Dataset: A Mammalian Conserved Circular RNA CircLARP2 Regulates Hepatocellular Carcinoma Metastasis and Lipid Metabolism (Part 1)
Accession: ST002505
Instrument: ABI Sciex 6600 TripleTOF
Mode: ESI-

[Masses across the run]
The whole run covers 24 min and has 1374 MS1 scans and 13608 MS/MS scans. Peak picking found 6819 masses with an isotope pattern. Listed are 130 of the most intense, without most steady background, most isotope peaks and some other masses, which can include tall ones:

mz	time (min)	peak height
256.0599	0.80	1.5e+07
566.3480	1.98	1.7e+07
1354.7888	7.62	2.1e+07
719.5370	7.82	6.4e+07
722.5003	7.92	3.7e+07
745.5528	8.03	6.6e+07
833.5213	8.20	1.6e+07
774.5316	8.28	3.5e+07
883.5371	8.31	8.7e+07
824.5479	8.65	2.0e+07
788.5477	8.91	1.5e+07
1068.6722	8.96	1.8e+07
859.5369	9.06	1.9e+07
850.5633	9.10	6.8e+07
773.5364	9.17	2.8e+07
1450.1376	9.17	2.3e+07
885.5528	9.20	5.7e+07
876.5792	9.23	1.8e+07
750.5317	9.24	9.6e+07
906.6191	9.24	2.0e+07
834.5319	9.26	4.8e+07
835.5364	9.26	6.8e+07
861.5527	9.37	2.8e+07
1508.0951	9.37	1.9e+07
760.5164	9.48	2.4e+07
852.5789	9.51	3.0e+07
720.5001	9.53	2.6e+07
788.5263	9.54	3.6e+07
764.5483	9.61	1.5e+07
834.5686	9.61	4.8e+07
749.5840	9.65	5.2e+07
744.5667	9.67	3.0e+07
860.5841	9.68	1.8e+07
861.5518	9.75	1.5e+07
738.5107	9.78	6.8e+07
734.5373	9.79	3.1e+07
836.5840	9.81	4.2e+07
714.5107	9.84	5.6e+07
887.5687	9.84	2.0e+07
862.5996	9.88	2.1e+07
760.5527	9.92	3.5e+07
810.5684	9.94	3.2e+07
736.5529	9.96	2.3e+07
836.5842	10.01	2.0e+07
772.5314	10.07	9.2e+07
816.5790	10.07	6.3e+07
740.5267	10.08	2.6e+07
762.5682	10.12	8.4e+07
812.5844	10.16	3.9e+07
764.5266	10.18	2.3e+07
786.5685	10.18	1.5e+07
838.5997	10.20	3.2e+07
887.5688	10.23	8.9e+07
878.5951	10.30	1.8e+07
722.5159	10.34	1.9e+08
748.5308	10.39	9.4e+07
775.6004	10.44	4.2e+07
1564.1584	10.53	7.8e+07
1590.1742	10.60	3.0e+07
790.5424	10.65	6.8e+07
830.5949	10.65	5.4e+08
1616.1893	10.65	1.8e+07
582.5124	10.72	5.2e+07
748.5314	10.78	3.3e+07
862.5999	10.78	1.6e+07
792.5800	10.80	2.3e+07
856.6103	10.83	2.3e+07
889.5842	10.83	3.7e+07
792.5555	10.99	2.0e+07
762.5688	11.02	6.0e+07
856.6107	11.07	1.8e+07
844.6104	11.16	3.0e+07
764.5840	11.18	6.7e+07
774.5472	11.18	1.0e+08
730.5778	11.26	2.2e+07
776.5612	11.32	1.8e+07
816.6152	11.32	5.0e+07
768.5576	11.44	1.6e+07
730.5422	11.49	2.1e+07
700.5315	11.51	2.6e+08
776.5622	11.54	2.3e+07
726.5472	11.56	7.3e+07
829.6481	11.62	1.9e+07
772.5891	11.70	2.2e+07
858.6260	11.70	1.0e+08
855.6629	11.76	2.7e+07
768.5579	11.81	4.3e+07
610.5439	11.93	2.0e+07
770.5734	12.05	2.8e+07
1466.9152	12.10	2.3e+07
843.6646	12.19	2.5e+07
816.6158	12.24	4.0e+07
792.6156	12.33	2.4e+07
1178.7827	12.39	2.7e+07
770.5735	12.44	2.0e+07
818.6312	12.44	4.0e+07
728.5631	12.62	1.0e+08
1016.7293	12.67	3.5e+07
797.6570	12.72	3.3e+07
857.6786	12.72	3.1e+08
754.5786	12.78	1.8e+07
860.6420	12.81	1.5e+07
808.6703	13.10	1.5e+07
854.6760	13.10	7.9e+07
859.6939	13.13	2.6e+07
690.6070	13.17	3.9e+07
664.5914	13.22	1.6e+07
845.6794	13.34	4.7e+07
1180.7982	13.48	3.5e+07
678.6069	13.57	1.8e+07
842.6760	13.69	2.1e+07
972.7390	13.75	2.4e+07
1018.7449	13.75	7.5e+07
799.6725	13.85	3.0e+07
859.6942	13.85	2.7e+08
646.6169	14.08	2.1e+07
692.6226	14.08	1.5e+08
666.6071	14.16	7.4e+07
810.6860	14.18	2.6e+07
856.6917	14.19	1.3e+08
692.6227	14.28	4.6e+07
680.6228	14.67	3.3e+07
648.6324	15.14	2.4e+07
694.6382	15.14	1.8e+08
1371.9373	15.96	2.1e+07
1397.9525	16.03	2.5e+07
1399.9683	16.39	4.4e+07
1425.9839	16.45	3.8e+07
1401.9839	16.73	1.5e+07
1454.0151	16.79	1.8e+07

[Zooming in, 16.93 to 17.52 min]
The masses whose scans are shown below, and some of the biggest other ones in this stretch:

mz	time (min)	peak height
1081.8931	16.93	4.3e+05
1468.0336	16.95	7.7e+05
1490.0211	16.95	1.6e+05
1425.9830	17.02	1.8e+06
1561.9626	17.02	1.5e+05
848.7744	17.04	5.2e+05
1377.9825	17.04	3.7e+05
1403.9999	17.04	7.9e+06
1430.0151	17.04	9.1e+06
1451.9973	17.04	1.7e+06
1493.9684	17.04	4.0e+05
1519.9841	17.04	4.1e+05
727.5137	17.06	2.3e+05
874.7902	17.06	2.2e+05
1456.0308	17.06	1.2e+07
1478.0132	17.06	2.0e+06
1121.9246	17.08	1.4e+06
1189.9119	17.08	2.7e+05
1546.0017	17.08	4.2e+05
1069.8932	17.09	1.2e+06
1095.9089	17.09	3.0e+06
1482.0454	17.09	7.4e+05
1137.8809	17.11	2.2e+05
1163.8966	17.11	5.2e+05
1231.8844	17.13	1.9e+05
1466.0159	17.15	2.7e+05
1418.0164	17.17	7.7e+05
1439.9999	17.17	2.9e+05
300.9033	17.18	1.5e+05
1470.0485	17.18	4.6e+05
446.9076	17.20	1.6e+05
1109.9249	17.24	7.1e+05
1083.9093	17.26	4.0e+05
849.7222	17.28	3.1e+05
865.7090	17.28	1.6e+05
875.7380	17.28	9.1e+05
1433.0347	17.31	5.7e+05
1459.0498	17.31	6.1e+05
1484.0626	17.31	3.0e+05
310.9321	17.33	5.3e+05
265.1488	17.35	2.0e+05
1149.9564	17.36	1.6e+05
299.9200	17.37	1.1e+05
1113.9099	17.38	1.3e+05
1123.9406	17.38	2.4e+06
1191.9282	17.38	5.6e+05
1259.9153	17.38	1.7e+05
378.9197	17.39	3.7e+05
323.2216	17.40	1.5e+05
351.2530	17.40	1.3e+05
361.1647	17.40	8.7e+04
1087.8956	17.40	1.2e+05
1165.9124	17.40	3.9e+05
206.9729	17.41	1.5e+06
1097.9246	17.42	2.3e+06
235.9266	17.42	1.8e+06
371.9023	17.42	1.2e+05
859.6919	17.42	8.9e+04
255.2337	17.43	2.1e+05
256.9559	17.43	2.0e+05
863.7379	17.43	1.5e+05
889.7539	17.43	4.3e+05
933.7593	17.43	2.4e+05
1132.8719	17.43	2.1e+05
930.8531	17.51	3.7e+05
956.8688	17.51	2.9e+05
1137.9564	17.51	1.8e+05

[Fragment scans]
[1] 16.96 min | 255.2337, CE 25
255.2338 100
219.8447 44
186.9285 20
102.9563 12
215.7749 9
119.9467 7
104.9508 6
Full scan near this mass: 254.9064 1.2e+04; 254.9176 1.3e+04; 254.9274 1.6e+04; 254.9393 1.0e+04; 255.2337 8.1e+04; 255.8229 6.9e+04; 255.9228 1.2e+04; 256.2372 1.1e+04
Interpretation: Ion formula probably C16H31O2-. Possibly formed in the source.

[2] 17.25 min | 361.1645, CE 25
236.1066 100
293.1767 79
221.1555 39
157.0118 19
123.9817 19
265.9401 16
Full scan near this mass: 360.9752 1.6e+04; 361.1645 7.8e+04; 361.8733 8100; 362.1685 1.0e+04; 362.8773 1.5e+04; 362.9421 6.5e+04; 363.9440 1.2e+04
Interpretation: C18H26NaO6-; most likely C17H26O4 as [M-H+HCOONa]-. No structure assigned. This ion alone may not settle the call. Confidence 0.91.
Peak formulas, by exact mass:
293.1767 C17H25O4- loss of CHNaO2
236.1066 C13H16O4-•
221.1555 C14H21O2-
157.0118 C4H6NaO5-

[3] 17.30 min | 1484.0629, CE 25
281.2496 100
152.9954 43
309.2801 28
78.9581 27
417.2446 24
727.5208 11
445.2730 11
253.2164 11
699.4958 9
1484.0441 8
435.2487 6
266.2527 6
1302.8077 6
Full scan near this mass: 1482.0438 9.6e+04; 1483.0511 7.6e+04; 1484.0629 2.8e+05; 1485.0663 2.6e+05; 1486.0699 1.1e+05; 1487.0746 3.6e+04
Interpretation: C83H153O17P2-; most likely C83H154O17P2 as [M-H]-. No structure assigned. Confidence 0.72.
Peak formulas, by exact mass:
445.2730 C23H42O6P-
417.2446 C28H33O3-
309.2801 C20H37O2-
281.2496 C18H33O2-
152.9954 C3H6O5P-

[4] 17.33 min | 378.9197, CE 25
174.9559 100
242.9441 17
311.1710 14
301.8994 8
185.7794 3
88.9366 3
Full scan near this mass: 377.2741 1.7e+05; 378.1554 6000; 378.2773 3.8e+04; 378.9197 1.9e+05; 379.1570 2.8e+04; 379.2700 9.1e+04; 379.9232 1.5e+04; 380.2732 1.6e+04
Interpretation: Reads as inorganic or metal-containing ion. Confidence 0.80.

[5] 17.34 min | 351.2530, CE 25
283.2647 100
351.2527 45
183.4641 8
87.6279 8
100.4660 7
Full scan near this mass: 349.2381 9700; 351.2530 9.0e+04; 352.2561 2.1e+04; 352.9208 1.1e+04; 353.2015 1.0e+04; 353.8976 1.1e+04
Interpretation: Ion formula probably C19H36NaO4-. This ion alone may not settle the call. Confidence 0.90.
Peak formulas, by exact mass:
351.2527 C19H36NaO4- precursor
283.2647 C18H35O2- loss of CHNaO2

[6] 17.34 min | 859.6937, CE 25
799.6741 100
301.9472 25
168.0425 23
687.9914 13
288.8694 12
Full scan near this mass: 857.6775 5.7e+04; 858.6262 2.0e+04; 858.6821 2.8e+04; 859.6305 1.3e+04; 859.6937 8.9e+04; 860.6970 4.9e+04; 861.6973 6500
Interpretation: Fragments are those of a sphingomyelin. Mass fits SM 42:1;O2, C47H95N2O6P, as [M+HCOO]-.
Peak formulas, by exact mass:
799.6741 C46H92N2O6P- loss of C2H4O2
168.0425 C8H8O4-•

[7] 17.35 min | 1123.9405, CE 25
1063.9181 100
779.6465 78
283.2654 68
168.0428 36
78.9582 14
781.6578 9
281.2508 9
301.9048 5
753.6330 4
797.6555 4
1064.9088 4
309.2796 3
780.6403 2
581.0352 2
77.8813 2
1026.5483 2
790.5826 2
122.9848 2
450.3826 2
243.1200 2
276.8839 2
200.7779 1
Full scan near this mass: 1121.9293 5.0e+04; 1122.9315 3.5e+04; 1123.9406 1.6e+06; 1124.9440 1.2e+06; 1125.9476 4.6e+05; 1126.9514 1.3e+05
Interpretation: Ion formula probably C66H128N2O9P-. Confidence 0.67.
Peak formulas, by exact mass:
1063.9181 C64H124N2O7P- loss of C2H4O2
779.6465 C46H88N2O5P-
283.2654 C18H35O2-
168.0428 C4H11NO4P-
Possible structures for C65H127N2O7P [M+HCOO]- (probability):
CCCCCCCCC=CCCCCCCCCCCCCCC(=O)NC(COP(=O)([O-])OCC[N+](C)(C)C)C(C=CCCCCCCCCCCCCC)OC(=O)CCCCCCCCCCCCCCCCC (0.11)
CCCCCCCCC=CCCCCCCCCCCCCCCCC(=O)NC(COP(=O)([O-])OCC[N+](C)(C)C)C(C=CCCCCCCCCCCC)OC(=O)CCCCCCCCCCCCCCCCC (0.08)
something else (0.81)

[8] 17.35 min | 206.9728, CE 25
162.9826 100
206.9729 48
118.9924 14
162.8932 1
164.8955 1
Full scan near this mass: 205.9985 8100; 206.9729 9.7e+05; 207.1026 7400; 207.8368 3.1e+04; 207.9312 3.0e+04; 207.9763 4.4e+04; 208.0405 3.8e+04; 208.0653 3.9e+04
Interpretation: Reads as inorganic or metal-containing ion. Confidence 0.80.

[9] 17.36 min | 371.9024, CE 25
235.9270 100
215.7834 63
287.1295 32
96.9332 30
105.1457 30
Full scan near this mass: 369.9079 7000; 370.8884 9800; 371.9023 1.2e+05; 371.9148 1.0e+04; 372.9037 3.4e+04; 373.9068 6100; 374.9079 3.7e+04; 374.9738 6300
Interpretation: Reads as inorganic or metal-containing ion. Confidence 0.65.

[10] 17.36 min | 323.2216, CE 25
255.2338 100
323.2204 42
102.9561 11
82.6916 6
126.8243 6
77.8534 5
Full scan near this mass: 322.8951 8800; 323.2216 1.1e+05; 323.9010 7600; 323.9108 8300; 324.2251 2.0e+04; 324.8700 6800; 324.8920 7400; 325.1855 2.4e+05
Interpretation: Ion formula probably C17H32NaO4-. This ion alone may not settle the call. Confidence 0.89.
Peak formulas, by exact mass:
323.2204 C17H32NaO4- precursor
255.2338 C16H31O2- loss of CHNaO2

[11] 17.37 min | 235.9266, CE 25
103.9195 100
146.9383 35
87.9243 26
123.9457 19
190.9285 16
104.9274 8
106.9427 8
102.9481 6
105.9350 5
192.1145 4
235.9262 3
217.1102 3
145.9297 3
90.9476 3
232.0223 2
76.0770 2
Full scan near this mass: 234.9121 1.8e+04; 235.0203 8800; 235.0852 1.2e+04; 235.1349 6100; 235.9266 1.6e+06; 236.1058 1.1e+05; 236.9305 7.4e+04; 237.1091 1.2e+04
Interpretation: Reads as inorganic or metal-containing ion. Confidence 0.80.

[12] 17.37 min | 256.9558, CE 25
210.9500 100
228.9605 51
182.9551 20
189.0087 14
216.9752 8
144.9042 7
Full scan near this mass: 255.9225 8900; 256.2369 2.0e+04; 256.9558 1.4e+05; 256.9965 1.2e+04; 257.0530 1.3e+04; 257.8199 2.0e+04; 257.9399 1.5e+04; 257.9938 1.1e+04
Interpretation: Reads as inorganic or metal-containing ion. Confidence 0.80.

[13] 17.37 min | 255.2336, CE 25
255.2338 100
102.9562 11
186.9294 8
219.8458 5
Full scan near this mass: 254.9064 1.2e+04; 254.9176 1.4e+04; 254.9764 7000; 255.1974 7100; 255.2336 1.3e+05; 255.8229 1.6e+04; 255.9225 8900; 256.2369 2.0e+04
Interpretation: Ion formula C16H31O2-; adduct and structure open. A better scan would help confirm this.

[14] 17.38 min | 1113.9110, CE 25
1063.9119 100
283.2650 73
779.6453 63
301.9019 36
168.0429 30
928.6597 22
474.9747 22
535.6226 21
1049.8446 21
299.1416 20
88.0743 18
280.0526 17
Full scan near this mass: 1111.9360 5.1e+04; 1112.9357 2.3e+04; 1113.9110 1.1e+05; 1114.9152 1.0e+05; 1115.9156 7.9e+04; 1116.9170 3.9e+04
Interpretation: Appears at about the same time as scan 7, and together they fit one molecule, C65H127N2O7P, as [M+HCOO]- there and [M+Cl]- here. From this scan alone: Ion formula probably C72H121O8-.

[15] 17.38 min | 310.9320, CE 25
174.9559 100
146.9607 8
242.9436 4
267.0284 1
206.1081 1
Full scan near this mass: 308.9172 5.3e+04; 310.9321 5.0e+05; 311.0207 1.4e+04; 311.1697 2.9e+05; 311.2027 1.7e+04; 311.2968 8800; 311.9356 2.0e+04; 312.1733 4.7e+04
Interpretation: Reads as inorganic or metal-containing ion. Confidence 0.80.

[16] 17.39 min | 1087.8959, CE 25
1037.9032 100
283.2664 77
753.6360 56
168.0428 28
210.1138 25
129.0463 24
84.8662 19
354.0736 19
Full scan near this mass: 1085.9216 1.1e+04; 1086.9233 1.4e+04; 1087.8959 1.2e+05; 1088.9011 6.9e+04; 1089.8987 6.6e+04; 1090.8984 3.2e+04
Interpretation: Ion formula probably C70H119O8-. A better scan would help confirm this.

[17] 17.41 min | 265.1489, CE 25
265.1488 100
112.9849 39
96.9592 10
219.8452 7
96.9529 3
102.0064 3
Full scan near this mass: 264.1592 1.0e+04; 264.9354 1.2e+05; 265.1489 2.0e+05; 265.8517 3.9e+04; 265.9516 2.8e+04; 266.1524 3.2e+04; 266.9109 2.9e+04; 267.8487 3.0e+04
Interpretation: Ion formula probably C12H25O4S-.

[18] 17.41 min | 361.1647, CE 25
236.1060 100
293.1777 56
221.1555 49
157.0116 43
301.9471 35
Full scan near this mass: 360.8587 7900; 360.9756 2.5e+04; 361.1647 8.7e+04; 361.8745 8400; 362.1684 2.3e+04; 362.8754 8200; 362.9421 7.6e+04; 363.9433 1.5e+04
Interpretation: C18H26NaO6-; most likely C17H26O4 as [M-H+HCOONa]-. No structure assigned. This ion alone may not settle the call. Confidence 0.90.
Peak formulas, by exact mass:
236.1060 C13H16O4-•
221.1555 C14H21O2-
157.0116 C4H6NaO5-

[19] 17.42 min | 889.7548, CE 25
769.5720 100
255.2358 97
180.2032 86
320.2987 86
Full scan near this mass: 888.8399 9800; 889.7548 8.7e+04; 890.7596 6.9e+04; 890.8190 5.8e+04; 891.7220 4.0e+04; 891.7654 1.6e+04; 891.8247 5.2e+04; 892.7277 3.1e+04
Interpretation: Ion formula probably C55H101O8-. A better scan would help confirm this. Much of the strong signal is not assigned to this ion.

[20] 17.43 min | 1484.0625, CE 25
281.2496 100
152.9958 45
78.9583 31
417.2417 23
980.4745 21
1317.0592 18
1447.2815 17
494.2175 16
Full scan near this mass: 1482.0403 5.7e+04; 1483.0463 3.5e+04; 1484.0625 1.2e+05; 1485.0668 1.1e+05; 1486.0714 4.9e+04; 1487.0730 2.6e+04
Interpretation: Ion formula probably C83H153O17P2-. Confidence 0.72.
Peak formulas, by exact mass:
417.2417 C21H38O6P-
281.2496 C18H33O2-
152.9958 C3H6O5P-
78.9583 O3P-

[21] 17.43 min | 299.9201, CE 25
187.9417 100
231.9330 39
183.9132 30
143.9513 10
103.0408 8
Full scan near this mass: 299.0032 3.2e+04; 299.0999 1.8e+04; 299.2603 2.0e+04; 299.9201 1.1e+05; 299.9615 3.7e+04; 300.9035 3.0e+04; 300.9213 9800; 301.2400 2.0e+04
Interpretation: Reads as inorganic or metal-containing ion. Confidence 0.80.

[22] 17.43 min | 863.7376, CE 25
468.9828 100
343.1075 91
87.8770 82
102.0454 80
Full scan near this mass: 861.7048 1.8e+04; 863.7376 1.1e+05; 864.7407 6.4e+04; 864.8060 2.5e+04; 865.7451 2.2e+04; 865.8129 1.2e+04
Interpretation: Ion formula probably C53H99O8-. Much of the strong signal is not assigned to this ion.

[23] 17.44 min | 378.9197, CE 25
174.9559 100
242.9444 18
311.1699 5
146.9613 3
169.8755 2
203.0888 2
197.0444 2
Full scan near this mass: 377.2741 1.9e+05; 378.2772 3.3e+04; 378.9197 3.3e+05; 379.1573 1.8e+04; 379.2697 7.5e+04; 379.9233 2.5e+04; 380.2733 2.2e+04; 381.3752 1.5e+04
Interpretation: Reads as inorganic or metal-containing ion. Confidence 0.80.

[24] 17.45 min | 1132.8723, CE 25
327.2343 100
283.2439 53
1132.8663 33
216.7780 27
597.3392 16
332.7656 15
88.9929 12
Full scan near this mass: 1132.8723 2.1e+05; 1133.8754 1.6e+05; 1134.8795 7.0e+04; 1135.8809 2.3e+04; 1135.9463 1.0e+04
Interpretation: Ion formula probably C70H119NO8P-. Confidence 0.61.
Peak formulas, by exact mass:
1132.8663 C70H119NO8P- precursor
327.2343 C22H31O2-
283.2439 C21H31-

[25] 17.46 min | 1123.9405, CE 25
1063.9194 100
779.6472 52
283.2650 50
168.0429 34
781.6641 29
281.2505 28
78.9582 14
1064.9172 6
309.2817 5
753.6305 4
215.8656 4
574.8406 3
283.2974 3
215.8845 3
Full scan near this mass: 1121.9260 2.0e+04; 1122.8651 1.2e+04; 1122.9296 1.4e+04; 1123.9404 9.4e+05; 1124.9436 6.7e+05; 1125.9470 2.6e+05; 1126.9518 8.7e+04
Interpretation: Ion formula probably C66H128N2O9P-. Confidence 0.67.
Peak formulas, by exact mass:
1063.9194 C64H124N2O7P- loss of C2H4O2
779.6472 C46H88N2O5P-
753.6305 C44H86N2O5P-
309.2817 C20H37O2-
283.2650 C18H35O2-
168.0429 C4H11NO4P-
Possible structures for C65H127N2O7P [M+HCOO]- (probability):
CCCCCCCCC=CCCCCCCCCCCCCCC(=O)NC(COP(=O)([O-])OCC[N+](C)(C)C)C(C=CCCCCCCCCCCCCC)OC(=O)CCCCCCCCCCCCCCCCC (0.11)
CCCCCCCCC=CCCCCCCCCCCCCCCCC(=O)NC(COP(=O)([O-])OCC[N+](C)(C)C)C(C=CCCCCCCCCCCC)OC(=O)CCCCCCCCCCCCCCCCC (0.08)
something else (0.81)

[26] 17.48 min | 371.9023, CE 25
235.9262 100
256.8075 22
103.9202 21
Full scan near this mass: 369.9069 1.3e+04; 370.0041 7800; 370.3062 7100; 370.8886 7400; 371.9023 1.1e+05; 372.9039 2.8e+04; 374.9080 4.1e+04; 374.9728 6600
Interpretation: Reads as inorganic or metal-containing ion. A better scan would help confirm this. Confidence 0.78.

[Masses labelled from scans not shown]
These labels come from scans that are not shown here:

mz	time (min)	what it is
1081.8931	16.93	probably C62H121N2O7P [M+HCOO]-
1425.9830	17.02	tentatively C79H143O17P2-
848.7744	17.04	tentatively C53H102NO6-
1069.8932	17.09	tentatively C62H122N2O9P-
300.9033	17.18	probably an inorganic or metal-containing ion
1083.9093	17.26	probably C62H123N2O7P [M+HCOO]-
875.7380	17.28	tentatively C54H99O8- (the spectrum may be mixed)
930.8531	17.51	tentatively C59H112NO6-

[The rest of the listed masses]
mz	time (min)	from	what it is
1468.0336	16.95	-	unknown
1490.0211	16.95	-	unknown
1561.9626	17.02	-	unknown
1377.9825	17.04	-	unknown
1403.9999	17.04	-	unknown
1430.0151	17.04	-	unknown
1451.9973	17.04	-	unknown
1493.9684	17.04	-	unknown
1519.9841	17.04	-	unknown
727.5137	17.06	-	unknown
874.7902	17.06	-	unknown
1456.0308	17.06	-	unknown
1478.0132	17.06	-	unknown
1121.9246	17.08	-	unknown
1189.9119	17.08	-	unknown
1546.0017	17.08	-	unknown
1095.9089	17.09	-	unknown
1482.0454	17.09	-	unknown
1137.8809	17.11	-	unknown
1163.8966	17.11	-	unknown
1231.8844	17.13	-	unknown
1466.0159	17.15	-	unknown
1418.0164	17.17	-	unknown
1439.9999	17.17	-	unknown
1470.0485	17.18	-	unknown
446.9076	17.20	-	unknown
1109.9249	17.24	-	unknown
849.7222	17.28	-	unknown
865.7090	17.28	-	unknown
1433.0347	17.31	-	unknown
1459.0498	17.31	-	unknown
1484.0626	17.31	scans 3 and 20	probably C83H154O17P2 [M-H]-
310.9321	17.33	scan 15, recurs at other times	probably an inorganic or metal-containing ion (perhaps background, or a peak's tail)
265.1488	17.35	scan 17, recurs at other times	tentatively C12H25O4S- (perhaps background, or a peak's tail)
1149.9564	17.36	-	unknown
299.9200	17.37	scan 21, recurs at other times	probably an inorganic or metal-containing ion (perhaps background, or a peak's tail)
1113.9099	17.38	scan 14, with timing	tentatively C72H121O8-, though it may just be [M+Cl]- of the molecule that gives 1123.9406 (tentatively C65H127N2O7P)
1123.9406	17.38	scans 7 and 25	tentatively C66H128N2O9P-, which with 1191.9282 fits [M+HCOO]- of C65H127N2O7P
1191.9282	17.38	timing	probably [M+HCOO+HCOONa]- of the molecule that gives 1123.9406 (tentatively C65H127N2O7P)
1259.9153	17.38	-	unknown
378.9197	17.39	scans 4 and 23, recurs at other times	probably an inorganic or metal-containing ion (perhaps background, or a peak's tail)
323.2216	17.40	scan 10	tentatively C17H32NaO4-
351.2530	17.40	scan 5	tentatively C19H36NaO4-
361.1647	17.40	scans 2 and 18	probably C17H26O4 [M-H+HCOONa]-
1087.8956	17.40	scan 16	tentatively C70H119O8-
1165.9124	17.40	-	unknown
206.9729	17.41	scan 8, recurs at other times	probably an inorganic or metal-containing ion (perhaps background, or a peak's tail)
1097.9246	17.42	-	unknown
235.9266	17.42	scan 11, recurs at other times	probably an inorganic or metal-containing ion (perhaps background, or a peak's tail)
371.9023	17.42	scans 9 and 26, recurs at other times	probably an inorganic or metal-containing ion (perhaps background, or a peak's tail)
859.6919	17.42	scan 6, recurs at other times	SM 42:1;O2, C47H95N2O6P [M+HCOO]- (perhaps background, or a peak's tail)
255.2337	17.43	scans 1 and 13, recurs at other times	tentatively C16H31O2- (perhaps background, or a peak's tail)
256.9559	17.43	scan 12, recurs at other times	probably an inorganic or metal-containing ion (perhaps background, or a peak's tail)
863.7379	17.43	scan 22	tentatively C53H99O8- (the spectrum may be mixed)
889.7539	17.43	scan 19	tentatively C55H101O8- (the spectrum may be mixed)
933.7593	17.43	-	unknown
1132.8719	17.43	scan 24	tentatively C70H119NO8P-
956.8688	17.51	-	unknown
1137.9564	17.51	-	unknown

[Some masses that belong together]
- At 17.38 min, 2 masses probably come from one molecule, C65H127N2O7P: 1123.9406 [M+HCOO]- and 1191.9282 [M+HCOO+HCOONa]-.